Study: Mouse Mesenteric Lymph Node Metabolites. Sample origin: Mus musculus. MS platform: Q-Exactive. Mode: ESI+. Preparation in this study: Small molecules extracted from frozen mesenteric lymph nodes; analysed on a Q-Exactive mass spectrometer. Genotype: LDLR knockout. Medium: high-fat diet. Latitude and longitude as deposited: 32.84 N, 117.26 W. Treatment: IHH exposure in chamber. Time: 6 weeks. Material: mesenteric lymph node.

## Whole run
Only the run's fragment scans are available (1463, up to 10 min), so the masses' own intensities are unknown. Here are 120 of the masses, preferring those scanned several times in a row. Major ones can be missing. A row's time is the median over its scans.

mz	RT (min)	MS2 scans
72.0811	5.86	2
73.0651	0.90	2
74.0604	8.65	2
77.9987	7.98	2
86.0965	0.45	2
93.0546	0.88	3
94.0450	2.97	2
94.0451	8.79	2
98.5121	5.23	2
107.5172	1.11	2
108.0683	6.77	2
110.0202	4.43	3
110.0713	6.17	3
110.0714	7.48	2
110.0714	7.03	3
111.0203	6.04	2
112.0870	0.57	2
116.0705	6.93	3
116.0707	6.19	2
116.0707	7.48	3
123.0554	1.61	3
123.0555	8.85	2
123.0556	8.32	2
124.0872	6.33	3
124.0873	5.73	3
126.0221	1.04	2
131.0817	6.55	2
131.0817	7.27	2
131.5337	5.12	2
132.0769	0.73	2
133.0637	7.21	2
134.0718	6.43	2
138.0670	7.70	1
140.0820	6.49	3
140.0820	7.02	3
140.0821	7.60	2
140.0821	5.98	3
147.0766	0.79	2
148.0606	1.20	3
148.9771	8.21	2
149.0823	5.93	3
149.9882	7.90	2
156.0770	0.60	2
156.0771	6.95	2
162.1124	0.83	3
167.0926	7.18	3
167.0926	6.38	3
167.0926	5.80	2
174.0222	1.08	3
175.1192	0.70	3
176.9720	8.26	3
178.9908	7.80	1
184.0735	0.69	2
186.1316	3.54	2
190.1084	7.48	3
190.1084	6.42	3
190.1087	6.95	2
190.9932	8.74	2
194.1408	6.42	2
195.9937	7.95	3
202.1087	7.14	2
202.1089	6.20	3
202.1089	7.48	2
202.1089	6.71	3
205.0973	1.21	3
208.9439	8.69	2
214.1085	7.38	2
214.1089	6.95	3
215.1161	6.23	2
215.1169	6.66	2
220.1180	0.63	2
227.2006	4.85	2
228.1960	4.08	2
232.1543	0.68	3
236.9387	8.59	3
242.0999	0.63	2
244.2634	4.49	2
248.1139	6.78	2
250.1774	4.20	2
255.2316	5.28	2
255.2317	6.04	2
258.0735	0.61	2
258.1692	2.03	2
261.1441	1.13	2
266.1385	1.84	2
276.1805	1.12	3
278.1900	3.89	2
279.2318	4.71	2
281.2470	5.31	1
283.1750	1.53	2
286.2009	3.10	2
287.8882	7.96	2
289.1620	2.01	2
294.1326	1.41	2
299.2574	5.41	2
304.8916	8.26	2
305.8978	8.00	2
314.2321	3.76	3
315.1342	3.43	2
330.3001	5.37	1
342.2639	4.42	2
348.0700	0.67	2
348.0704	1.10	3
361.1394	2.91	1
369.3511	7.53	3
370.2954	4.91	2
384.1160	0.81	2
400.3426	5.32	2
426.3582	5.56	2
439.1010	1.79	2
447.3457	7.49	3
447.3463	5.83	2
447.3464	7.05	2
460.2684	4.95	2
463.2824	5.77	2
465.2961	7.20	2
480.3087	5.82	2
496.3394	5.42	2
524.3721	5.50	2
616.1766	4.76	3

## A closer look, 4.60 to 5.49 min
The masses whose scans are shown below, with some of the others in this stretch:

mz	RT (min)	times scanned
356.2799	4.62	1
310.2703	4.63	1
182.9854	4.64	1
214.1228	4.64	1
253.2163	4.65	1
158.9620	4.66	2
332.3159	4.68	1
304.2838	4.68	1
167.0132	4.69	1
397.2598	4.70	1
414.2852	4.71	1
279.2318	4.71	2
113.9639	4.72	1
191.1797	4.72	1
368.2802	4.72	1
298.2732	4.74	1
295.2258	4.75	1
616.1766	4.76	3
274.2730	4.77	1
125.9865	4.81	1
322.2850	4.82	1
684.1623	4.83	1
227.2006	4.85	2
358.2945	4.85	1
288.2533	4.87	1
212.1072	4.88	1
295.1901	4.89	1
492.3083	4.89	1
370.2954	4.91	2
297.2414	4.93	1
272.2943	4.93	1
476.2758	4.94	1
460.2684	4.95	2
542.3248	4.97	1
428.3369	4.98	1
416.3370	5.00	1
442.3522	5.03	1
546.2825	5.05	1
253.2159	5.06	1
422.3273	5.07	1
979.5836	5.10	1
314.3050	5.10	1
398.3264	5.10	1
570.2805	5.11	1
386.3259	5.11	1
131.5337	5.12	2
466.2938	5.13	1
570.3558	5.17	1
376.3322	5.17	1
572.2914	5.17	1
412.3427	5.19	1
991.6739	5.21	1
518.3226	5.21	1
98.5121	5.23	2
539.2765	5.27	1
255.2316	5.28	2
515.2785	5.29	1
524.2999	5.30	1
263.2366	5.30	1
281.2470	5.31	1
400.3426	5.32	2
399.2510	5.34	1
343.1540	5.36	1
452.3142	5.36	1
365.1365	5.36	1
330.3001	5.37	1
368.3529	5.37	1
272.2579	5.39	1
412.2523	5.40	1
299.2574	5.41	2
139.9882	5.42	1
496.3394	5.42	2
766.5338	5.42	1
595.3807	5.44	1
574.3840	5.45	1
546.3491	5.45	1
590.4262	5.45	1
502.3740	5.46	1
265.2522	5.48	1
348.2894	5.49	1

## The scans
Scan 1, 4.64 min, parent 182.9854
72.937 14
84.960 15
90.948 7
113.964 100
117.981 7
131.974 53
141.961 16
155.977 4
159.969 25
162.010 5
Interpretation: Likely inorganic or metal-containing ion.

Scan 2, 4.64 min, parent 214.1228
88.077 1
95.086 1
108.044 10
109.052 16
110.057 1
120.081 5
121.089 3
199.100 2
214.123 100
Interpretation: Ion C14H16NO+, likely [M+H]+ of C14H15NO; structure open.
Structure candidates for C14H15NO [M+H]+, most likely first: 0.12 4-(2,6-dimethylanilino)phenol, Cc1cccc(C)c1Nc1ccc(O)cc1; 0.07 4-(3,5-dimethylanilino)phenol, Cc1cc(C)cc(Nc2ccc(O)cc2)c1; 0.04 4-(3,4-dimethylanilino)phenol, Cc1ccc(Nc2ccc(O)cc2)cc1C; 0.77 something else
Peak formulas, by exact mass: 88.077: C4H10NO+ (C10H6 lost); 95.086: C7H11+ (C7H5NO lost); 108.044: C6H6NO+ (C8H10 lost); 109.052: C6H7NO+•; 120.081: C8H10N+ (C6H6O lost); 121.089: C8H11N+•; 199.100: C13H13NO+•; 214.123: precursor

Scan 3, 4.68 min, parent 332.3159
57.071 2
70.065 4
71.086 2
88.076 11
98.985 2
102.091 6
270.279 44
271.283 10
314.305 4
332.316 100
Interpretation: The ion is C19H42NO3+.
Peak formulas, by exact mass: 57.071: C4H9+; 70.065: C4H8N+; 71.086: C5H11+; 88.076: C4H10NO+; 102.091: C5H12NO+; 270.279: C17H36NO+ (C2H6O2 lost); 314.305: C19H40NO2+ (H2O lost); 332.316: precursor

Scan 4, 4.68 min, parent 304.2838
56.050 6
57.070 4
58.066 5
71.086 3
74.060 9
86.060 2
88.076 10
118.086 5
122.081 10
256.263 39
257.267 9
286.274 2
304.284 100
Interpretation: [M+H]+ of C17H37NO3; a weak lead is N,N-bis(2-hydroxyethyl)tridecan-1-amine oxide, CCCCCCCCCCCCC[N+]([O-])(CCO)CCO or something close to it.
Peak formulas, by exact mass: 56.050: C3H6N+; 57.070: C4H9+; 58.066: C3H8N+; 71.086: C5H11+; 74.060: C3H8NO+; 86.060: C4H8NO+; 88.076: C4H10NO+; 118.086: C5H12NO2+ (C12H26O lost); 122.081: C4H12NO3+ (C13H26 lost); 256.263: C16H34NO+ (CH4O2 lost); 286.274: C17H36NO2+ (H2O lost); 304.284: precursor

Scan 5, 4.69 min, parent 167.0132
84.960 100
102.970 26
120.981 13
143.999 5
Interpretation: Likely inorganic or metal-containing ion.

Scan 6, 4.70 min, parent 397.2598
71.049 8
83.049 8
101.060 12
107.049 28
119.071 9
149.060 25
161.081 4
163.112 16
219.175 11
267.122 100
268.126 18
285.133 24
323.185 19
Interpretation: Likely CC(C)(C)c1cc(CCC(=O)OCC(CO)(CO)CO)cc(C(C)(C)C)c1O (C22H36O6, [M+H]+).
Structure candidates for C22H36O6 [M+H]+, most likely first: 0.71 CC(C)(C)c1cc(CCC(=O)OCC(CO)(CO)CO)cc(C(C)(C)C)c1O; 0.03 CC(C)(C)c1cc(CCC(=O)C(O)C(CO)(CO)CO)cc(C(C)(C)C)c1O; 0.26 something else
Peak formulas, by exact mass: 71.049: C4H7O+; 83.049: C5H7O+; 101.060: C5H9O2+; 107.049: C7H7O+ hydroxybenzyl; 119.071: C5H11O3+ (piece *CC(CO)(CO)CO); 149.060: C9H9O2+; 161.081: C7H13O4+; 163.112: C11H15O+; 219.175: C15H23O+ (piece *Cc1cc(C(C)(C)C)c(O)c(C(C)(C)C)c1); 267.122: C14H19O5+ (C8H18O lost); 285.133: C14H21O6+ (C8H16 lost); 323.185: C18H27O5+ (C4H10O lost)

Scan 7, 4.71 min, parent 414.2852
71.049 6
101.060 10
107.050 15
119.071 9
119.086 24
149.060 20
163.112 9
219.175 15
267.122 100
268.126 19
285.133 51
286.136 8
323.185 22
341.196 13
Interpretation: Comes out with scan 6, and the two masses fit one molecule, C22H36O6, as [M+H]+ there and [M+NH4]+ here. That would make the ion C22H40NO6+.

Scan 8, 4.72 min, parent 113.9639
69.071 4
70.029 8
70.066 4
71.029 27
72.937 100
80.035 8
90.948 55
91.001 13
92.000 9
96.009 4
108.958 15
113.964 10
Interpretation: Probably not a sample metabolite as such: iron adduct ion, FeC2H4NO+.

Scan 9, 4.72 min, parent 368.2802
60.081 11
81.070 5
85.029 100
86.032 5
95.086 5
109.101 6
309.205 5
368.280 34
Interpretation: Lipid: CAR 14:2 (C21H37NO4, [M+H]+).
Peak formulas, by exact mass: 60.081: C3H10N+; 81.070: C6H9+; 85.029: C4H5O2+; 95.086: C7H11+; 109.101: C8H13+; 309.205: C18H29O4+ (C3H9N lost); 368.280: precursor

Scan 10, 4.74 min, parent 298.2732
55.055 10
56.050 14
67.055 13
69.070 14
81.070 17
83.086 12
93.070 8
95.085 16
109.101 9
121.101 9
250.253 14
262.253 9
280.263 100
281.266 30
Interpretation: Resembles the [M+H]+ spectrum of SPB 17:1;O2 (m/z 286.2741); the precursor differs by +C. Formula C18H35NO2, [M+H]+. The formula is firmer than the structure.
Peak formulas, by exact mass: 55.055: C4H7+; 56.050: C3H6N+; 67.055: C5H7+; 69.070: C5H9+; 81.070: C6H9+; 83.086: C6H11+; 93.070: C7H9+; 95.085: C7H11+; 109.101: C8H13+ (C10H23NO2 lost); 121.101: C9H13+; 250.253: C17H32N+ (CH4O2 lost); 262.253: C18H32N+ (2 H2O lost); 280.263: C18H34NO+ (H2O lost)

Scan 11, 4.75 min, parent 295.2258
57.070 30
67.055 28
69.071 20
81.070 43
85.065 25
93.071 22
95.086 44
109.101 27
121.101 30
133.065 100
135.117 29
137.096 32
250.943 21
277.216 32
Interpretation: The ion is C18H31O3+.
Peak formulas, by exact mass: 57.070: C4H9+; 67.055: C5H7+; 69.071: C5H9+; 81.070: C6H9+; 85.065: C5H9O+; 93.071: C7H9+; 95.086: C7H11+; 109.101: C8H13+ (C10H18O3 lost); 121.101: C9H13+ (C9H18O3 lost); 133.065: C9H9O+; 135.117: C10H15+ (C8H16O3 lost); 137.096: C9H13O+ (C9H18O2 lost); 277.216: C18H29O2+ (H2O lost)

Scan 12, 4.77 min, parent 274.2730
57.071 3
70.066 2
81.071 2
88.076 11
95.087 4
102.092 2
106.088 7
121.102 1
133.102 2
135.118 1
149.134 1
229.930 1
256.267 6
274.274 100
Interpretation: The ion is C16H36NO2+.
Peak formulas, by exact mass: 57.071: C4H9+; 81.071: C6H9+; 95.087: C7H11+; 121.102: C9H13+; 135.118: C10H15+; 274.274: precursor

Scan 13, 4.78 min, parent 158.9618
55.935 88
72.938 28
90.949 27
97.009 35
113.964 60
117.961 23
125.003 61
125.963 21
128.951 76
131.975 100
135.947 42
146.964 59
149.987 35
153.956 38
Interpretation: Likely salt cluster ion.

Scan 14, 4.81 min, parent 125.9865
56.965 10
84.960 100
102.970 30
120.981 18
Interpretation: Probably not a sample metabolite as such: calcium adduct ion, CaC3H4NO2+.

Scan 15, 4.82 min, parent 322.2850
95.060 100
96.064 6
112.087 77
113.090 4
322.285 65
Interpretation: Ion C19H36N3O+, likely [M+H]+ of C19H35N3O; structure open.
Structure candidates for C19H35N3O [M+H]+, most likely first: 0.17 histamine-C14:0, CCCCCCCCCCCCCC(=O)NCCc1ncc[nH]1; 0.83 something else
Peak formulas, by exact mass: 95.060: C5H7N2+; 112.087: C5H10N3+; 322.285: precursor

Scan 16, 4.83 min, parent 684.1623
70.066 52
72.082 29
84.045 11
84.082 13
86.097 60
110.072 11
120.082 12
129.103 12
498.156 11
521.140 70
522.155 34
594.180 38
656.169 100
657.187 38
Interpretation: Mass differences fit CO to 656.169. Low-mass fragments fit 129.103 C6H13N2O+, 86.097 C5H12N+, 84.082 C5H10N+, 84.045 C4H6NO+, 72.082 C4H10N+, 70.066 C4H8N+. Possible markers: 86.097 (leucine or isoleucine immonium), 70.066 (proline immonium).

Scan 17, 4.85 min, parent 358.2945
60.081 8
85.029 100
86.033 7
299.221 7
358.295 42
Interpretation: Lipid: CAR 13:0 (C20H39NO4, [M+H]+).
Peak formulas, by exact mass: 60.081: C3H10N+; 85.029: C4H5O2+; 299.221: C17H31O4+ (C3H9N lost); 358.295: precursor

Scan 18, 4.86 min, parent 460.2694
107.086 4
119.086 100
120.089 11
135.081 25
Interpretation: Low-mass fragments fit 119.086 C9H11+. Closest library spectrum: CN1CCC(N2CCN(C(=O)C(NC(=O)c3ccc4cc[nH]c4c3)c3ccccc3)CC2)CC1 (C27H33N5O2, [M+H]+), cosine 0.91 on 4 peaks; too weak to name it.

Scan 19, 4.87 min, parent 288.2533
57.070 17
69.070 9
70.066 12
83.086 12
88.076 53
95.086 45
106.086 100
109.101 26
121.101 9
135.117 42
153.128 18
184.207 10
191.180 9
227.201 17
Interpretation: The ion is C16H34NO3+.
Structure candidates for C16H33NO3 [M+H]+, most likely first: 0.12 Lauryl diethanolamide, CCCCCCCCCCCC(=O)N(CCO)CCO; 0.03 N-(1,3-dihydroxy-2-methylpropan-2-yl)dodecanamide, CCCCCCCCCCCC(=O)NC(C)(CO)CO; 0.85 something else
Peak formulas, by exact mass: 57.070: C4H9+; 69.070: C5H9+; 70.066: C4H8N+; 83.086: C6H11+; 88.076: C4H10NO+; 95.086: C7H11+; 106.086: C4H12NO2+ (C12H22O lost); 109.101: C8H13+; 121.101: C9H13+; 135.117: C10H15+; 153.128: C10H17O+; 184.207: C12H26N+ (C4H8O3 lost); 191.180: C14H23+; 227.201: C14H27O2+ (C2H7NO lost)

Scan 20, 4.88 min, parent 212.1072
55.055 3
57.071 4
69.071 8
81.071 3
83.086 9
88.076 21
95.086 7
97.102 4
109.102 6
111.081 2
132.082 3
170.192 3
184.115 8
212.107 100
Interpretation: Low-mass fragments fit 111.081 C7H11O+, 109.102 C8H13+, 97.102 C7H13+, 95.086 C7H11+, 88.076 C4H10NO+, 83.086 C6H11+, 81.071 C6H9+, 69.071 C5H9+, 57.071 C4H9+, 55.055 C4H7+.

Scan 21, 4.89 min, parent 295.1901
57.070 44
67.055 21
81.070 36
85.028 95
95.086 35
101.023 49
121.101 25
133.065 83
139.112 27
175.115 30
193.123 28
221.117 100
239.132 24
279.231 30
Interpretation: The ion is C17H27O4+.
Peak formulas, by exact mass: 57.070: C4H9+; 67.055: C5H7+; 81.070: C6H9+; 85.028: C4H5O2+; 95.086: C7H11+; 101.023: C4H5O3+ (C13H22O lost); 121.101: C9H13+ (C8H14O4 lost); 133.065: C9H9O+ (C8H18O3 lost); 139.112: C9H15O+ (C8H12O3 lost); 193.123: C12H17O2+ (C5H10O2 lost); 221.117: C13H17O3+ (C4H10O lost)

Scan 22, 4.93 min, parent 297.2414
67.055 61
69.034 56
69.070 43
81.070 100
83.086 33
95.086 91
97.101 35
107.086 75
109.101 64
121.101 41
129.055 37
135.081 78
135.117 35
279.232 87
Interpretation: A weak lead: FA 18:2;O, C18H32O3, [M+H]+. A better scan would help confirm this.
Peak formulas, by exact mass: 67.055: C5H7+; 69.034: C4H5O+; 69.070: C5H9+; 81.070: C6H9+; 83.086: C6H11+; 95.086: C7H11+; 97.101: C7H13+; 107.086: C8H11+ (C10H22O3 lost); 109.101: C8H13+ (C10H20O3 lost); 121.101: C9H13+ (C9H20O3 lost); 129.055: C6H9O3+ (C12H24 lost); 135.081: C9H11O+; 135.117: C10H15+ (C8H18O3 lost); 279.232: C18H31O2+ (H2O lost)

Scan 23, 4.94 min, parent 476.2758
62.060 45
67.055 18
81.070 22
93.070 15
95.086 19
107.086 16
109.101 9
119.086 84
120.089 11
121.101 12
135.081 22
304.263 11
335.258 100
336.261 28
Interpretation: Level 3: LPE 18:3 | C23H42NO7P | [M+H]+. The chain is known only by its carbons and double bonds.
Peak formulas, by exact mass: 62.060: C2H8NO+; 67.055: C5H7+; 81.070: C6H9+; 93.070: C7H9+; 95.086: C7H11+; 107.086: C8H11+; 109.101: C8H13+; 119.086: C9H11+; 121.101: C9H13+; 135.081: C9H11O+; 304.263: C20H34NO+ (C3H9O6P lost); 335.258: C21H35O3+ (C2H8NO4P lost)

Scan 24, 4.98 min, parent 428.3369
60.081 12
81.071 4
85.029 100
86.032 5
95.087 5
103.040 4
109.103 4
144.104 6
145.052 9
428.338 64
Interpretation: Level 3: CAR 17:1;O | C24H45NO5 | [M+H]+. Only the carbons, unsaturation and extra oxygens of the chain are known.
Peak formulas, by exact mass: 60.081: C3H10N+; 81.071: C6H9+; 85.029: C4H5O2+; 95.087: C7H11+; 103.040: C4H7O3+; 109.103: C8H13+; 428.338: precursor

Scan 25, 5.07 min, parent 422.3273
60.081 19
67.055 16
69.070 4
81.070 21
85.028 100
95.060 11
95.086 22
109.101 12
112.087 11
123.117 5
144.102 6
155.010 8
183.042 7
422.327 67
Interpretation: [M+H]+ of CAR 18:3, C25H43NO4 (rule-based lipid annotation). Double-bond position and branching are not determined.
Peak formulas, by exact mass: 60.081: C3H10N+; 67.055: C5H7+; 69.070: C5H9+; 81.070: C6H9+; 85.028: C4H5O2+; 95.086: C7H11+; 109.101: C8H13+; 123.117: C9H15+; 144.102: C7H14NO2+; 422.327: precursor

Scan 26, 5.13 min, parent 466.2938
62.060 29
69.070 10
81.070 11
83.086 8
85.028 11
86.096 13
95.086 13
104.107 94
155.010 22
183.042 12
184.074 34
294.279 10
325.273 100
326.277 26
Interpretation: Elutes with scan 25, and together they fit one molecule, C25H43NO4, as [M+H]+ there and [M+2Na-H]+ here. Going by this scan only: The ion is C22H45NO7P+. A better scan would help confirm this.
Peak formulas, by exact mass: 62.060: C2H8NO+; 69.070: C5H9+; 81.070: C6H9+; 83.086: C6H11+; 85.028: C4H5O2+; 86.096: C5H12N+; 95.086: C7H11+; 104.107: C5H14NO+; 155.010: C3H8O5P+; 183.042: C5H12O5P+; 184.074: C5H15NO4P+; 294.279: C19H36NO+ (C3H9O6P lost); 325.273: C20H37O3+ (C2H8NO4P lost)

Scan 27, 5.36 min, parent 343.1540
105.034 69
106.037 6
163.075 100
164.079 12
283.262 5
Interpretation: [M+H]+ of C20H22O5; best candidate, uncertain: Di(propylene glycol) dibenzoate, CC(COCC(C)OC(=O)c1ccccc1)OC(=O)c1ccccc1. Class: Benzene and substituted derivatives.
Structure candidates for C20H22O5 [M+H]+, most likely first: 0.60 Di(propylene glycol) dibenzoate, CC(COCC(C)OC(=O)c1ccccc1)OC(=O)c1ccccc1; 0.11 2-(2-benzoyloxypropoxy)propyl benzoate, CC(COC(=O)c1ccccc1)OCC(C)OC(=O)c1ccccc1; 0.10 3-(3-benzoyloxypropoxy)propyl benzoate, O=C(OCCCOCCCOC(=O)c1ccccc1)c1ccccc1; 0.09 2-(1-benzoyloxypropan-2-yloxy)propyl benzoate, CC(COC(=O)c1ccccc1)OC(C)COC(=O)c1ccccc1; 0.10 something else
Peak formulas, by exact mass: 105.034: C7H5O+; 163.075: C10H11O2+ (C10H12O3 lost)

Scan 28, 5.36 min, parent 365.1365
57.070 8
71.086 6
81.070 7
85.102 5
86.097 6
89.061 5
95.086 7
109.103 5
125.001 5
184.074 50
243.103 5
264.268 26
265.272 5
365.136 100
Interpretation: Elutes with scan 27, and the two masses fit one molecule, C20H22O5, as [M+H]+ there and [M+Na]+ here. Without that clue: Low-mass fragments fit 109.103 C8H13+, 95.086 C7H11+, 89.061 C4H9O2+, 86.097 C5H12N+, 85.102 C6H13+, 81.070 C6H9+, 71.086 C5H11+, 57.070 C4H9+.

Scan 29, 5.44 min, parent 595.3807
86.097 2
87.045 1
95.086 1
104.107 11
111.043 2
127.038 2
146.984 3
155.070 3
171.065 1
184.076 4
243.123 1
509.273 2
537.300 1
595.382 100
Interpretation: Low-mass fragments fit 104.107 C5H14NO+, 95.086 C7H11+, 87.045 C4H7O2+, 86.097 C5H12N+. Possible markers: 104.107 (choline), 86.097 (leucine or isoleucine immonium).

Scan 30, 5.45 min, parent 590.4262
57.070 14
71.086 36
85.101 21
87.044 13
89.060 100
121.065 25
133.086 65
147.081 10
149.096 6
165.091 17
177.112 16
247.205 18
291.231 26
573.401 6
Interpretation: [M+NH4]+ of C31H56O9; a weak lead is CCCCCCCCCc1ccc(OCCOCCOCCOCCOCCOCCOCCOCCO)cc1 or something close to it. Class: Phenol ethers.
Structure candidates for C31H56O9 [M+NH4]+, most likely first: 0.42 CCCCCCCCCc1ccc(OCCOCCOCCOCCOCCOCCOCCOCCO)cc1; 0.07 CCCCCCC(C)(C)c1ccc(OCCOCCOCCOCCOCCOCCOCCOCCO)cc1; 0.03 CCC(C)CCC(CC)c1ccc(OCCOCCOCCOCCOCCOCCOCCOCCO)cc1; 0.48 something else
Peak formulas, by exact mass: 57.070: C4H9+; 71.086: C5H11+; 85.101: C6H13+; 87.044: C4H7O2+; 121.065: C8H9O+; 147.081: C10H11O+; 149.096: C10H13O+; 165.091: C10H13O2+; 247.205: C17H27O+; 291.231: C19H31O2+; 573.401: C31H57O9+ (NH3 lost)

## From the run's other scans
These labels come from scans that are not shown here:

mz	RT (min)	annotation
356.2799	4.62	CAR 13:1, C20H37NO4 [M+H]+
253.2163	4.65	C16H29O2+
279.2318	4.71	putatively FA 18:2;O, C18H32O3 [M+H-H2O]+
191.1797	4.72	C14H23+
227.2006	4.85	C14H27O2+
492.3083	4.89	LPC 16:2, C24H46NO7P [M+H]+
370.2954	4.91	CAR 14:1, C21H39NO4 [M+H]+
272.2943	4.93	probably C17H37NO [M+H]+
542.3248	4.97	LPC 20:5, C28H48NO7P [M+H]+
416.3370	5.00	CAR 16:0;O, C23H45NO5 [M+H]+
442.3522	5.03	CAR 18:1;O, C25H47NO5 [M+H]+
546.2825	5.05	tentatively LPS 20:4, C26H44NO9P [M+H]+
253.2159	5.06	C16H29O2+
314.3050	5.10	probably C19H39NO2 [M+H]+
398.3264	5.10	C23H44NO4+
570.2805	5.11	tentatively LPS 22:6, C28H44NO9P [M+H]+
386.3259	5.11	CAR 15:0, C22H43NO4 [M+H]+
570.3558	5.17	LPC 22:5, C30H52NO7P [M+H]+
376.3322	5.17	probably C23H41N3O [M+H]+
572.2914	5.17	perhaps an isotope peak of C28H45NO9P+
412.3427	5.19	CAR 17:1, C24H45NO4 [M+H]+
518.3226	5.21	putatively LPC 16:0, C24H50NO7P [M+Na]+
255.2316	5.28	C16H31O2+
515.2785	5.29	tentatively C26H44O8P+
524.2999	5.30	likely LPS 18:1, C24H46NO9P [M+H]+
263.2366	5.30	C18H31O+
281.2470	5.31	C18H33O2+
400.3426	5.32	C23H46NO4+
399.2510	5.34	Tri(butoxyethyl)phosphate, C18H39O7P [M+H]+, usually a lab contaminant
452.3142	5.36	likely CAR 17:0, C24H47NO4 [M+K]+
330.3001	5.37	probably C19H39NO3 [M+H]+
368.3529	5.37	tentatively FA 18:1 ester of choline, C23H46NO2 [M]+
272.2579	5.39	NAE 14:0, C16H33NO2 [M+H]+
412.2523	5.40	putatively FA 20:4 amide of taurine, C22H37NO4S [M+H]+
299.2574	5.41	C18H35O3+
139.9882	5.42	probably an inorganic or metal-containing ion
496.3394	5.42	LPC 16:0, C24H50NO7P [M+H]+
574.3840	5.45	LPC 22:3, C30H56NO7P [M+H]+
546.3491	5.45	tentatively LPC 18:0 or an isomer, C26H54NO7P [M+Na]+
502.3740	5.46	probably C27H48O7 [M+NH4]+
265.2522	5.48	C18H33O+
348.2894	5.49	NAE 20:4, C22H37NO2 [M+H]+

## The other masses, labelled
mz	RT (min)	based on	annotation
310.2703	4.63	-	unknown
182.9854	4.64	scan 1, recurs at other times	probably an inorganic or metal-containing ion (perhaps background, or a peak's tail)
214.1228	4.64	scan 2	probably C14H15NO [M+H]+
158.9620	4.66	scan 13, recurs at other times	probably a salt cluster ion (perhaps background, or a peak's tail)
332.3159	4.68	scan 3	C19H42NO3+
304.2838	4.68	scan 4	tentatively N,N-bis(2-hydroxyethyl)tridecan-1-amine oxide or an isomer, C17H37NO3 [M+H]+, usually a lab contaminant
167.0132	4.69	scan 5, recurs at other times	probably an inorganic or metal-containing ion (perhaps background, or a peak's tail)
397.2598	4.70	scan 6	likely CC(C)(C)c1cc(CCC(=O)OCC(CO)(CO)CO)cc(C(C)(C)C)c1O, C22H36O6 [M+H]+, usually a lab contaminant
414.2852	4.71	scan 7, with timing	probably [M+NH4]+ of the molecule that gives 397.2598 (C22H36O6), usually a lab contaminant
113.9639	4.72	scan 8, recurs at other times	probably an iron adduct ion (perhaps background, or a peak's tail)
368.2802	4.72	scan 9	CAR 14:2, C21H37NO4 [M+H]+
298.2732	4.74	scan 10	probably C18H35NO2 [M+H]+
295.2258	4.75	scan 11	C18H31O3+
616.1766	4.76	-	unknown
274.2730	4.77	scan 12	C16H36NO2+
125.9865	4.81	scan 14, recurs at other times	probably a calcium adduct ion (perhaps background, or a peak's tail)
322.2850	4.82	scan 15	probably C19H35N3O [M+H]+
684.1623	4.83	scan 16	unknown
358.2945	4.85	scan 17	CAR 13:0, C20H39NO4 [M+H]+
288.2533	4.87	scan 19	C16H34NO3+
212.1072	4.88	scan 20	unknown
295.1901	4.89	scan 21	C17H27O4+
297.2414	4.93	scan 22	tentatively FA 18:2;O, C18H32O3 [M+H]+
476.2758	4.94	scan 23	LPE 18:3, C23H42NO7P [M+H]+
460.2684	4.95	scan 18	unknown
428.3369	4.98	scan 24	CAR 17:1;O, C24H45NO5 [M+H]+
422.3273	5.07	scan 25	CAR 18:3, C25H43NO4 [M+H]+
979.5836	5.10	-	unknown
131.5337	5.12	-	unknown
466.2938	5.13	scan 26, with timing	probably C22H45NO7P+, though it may just be [M+2Na-H]+ of the molecule that gives 422.3273 (CAR 18:3)
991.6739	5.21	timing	probably [2M+H]+ of the molecule that gives 518.3226 (putatively LPC 16:0)
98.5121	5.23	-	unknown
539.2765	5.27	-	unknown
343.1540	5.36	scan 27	tentatively Di(propylene glycol) dibenzoate, C20H22O5 [M+H]+, usually a lab contaminant
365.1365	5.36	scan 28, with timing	probably [M+Na]+ of the molecule that gives 343.1540 (tentatively Di(propylene glycol) dibenzoate), usually a lab contaminant
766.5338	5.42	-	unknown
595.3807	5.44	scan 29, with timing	probably [M+Na]+ of the molecule that gives 590.4262 (tentatively CCCCCCCCCc1ccc(OCCOCCOCCOCCOCCOCCOCCOCCO)cc1 or an isomer), usually a lab contaminant
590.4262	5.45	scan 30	tentatively CCCCCCCCCc1ccc(OCCOCCOCCOCCOCCOCCOCCOCCO)cc1 or an isomer, C31H56O9 [M+NH4]+, usually a lab contaminant

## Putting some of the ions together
- At 4.70 min, 2 masses probably come from one molecule, likely CC(C)(C)c1cc(CCC(=O)OCC(CO)(CO)CO)cc(C(C)(C)C)c1O (C22H36O6), usually a lab contaminant: 397.2598 [M+H]+ and 414.2852 [M+NH4]+.
- At 5.21 min, 2 masses probably come from one molecule, putatively LPC 16:0 (C24H50NO7P): 518.3226 [M+Na]+ and 991.6739 [2M+H]+.
- At 5.36 min, 2 masses probably come from one molecule, tentatively Di(propylene glycol) dibenzoate (C20H22O5), usually a lab contaminant: 343.1540 [M+H]+ and 365.1365 [M+Na]+.
- At 5.45 min, 2 masses probably come from one molecule, tentatively CCCCCCCCCc1ccc(OCCOCCOCCOCCOCCOCCOCCOCCO)cc1 or an isomer (C31H56O9), usually a lab contaminant: 590.4262 [M+NH4]+ and 595.3807 [M+Na]+.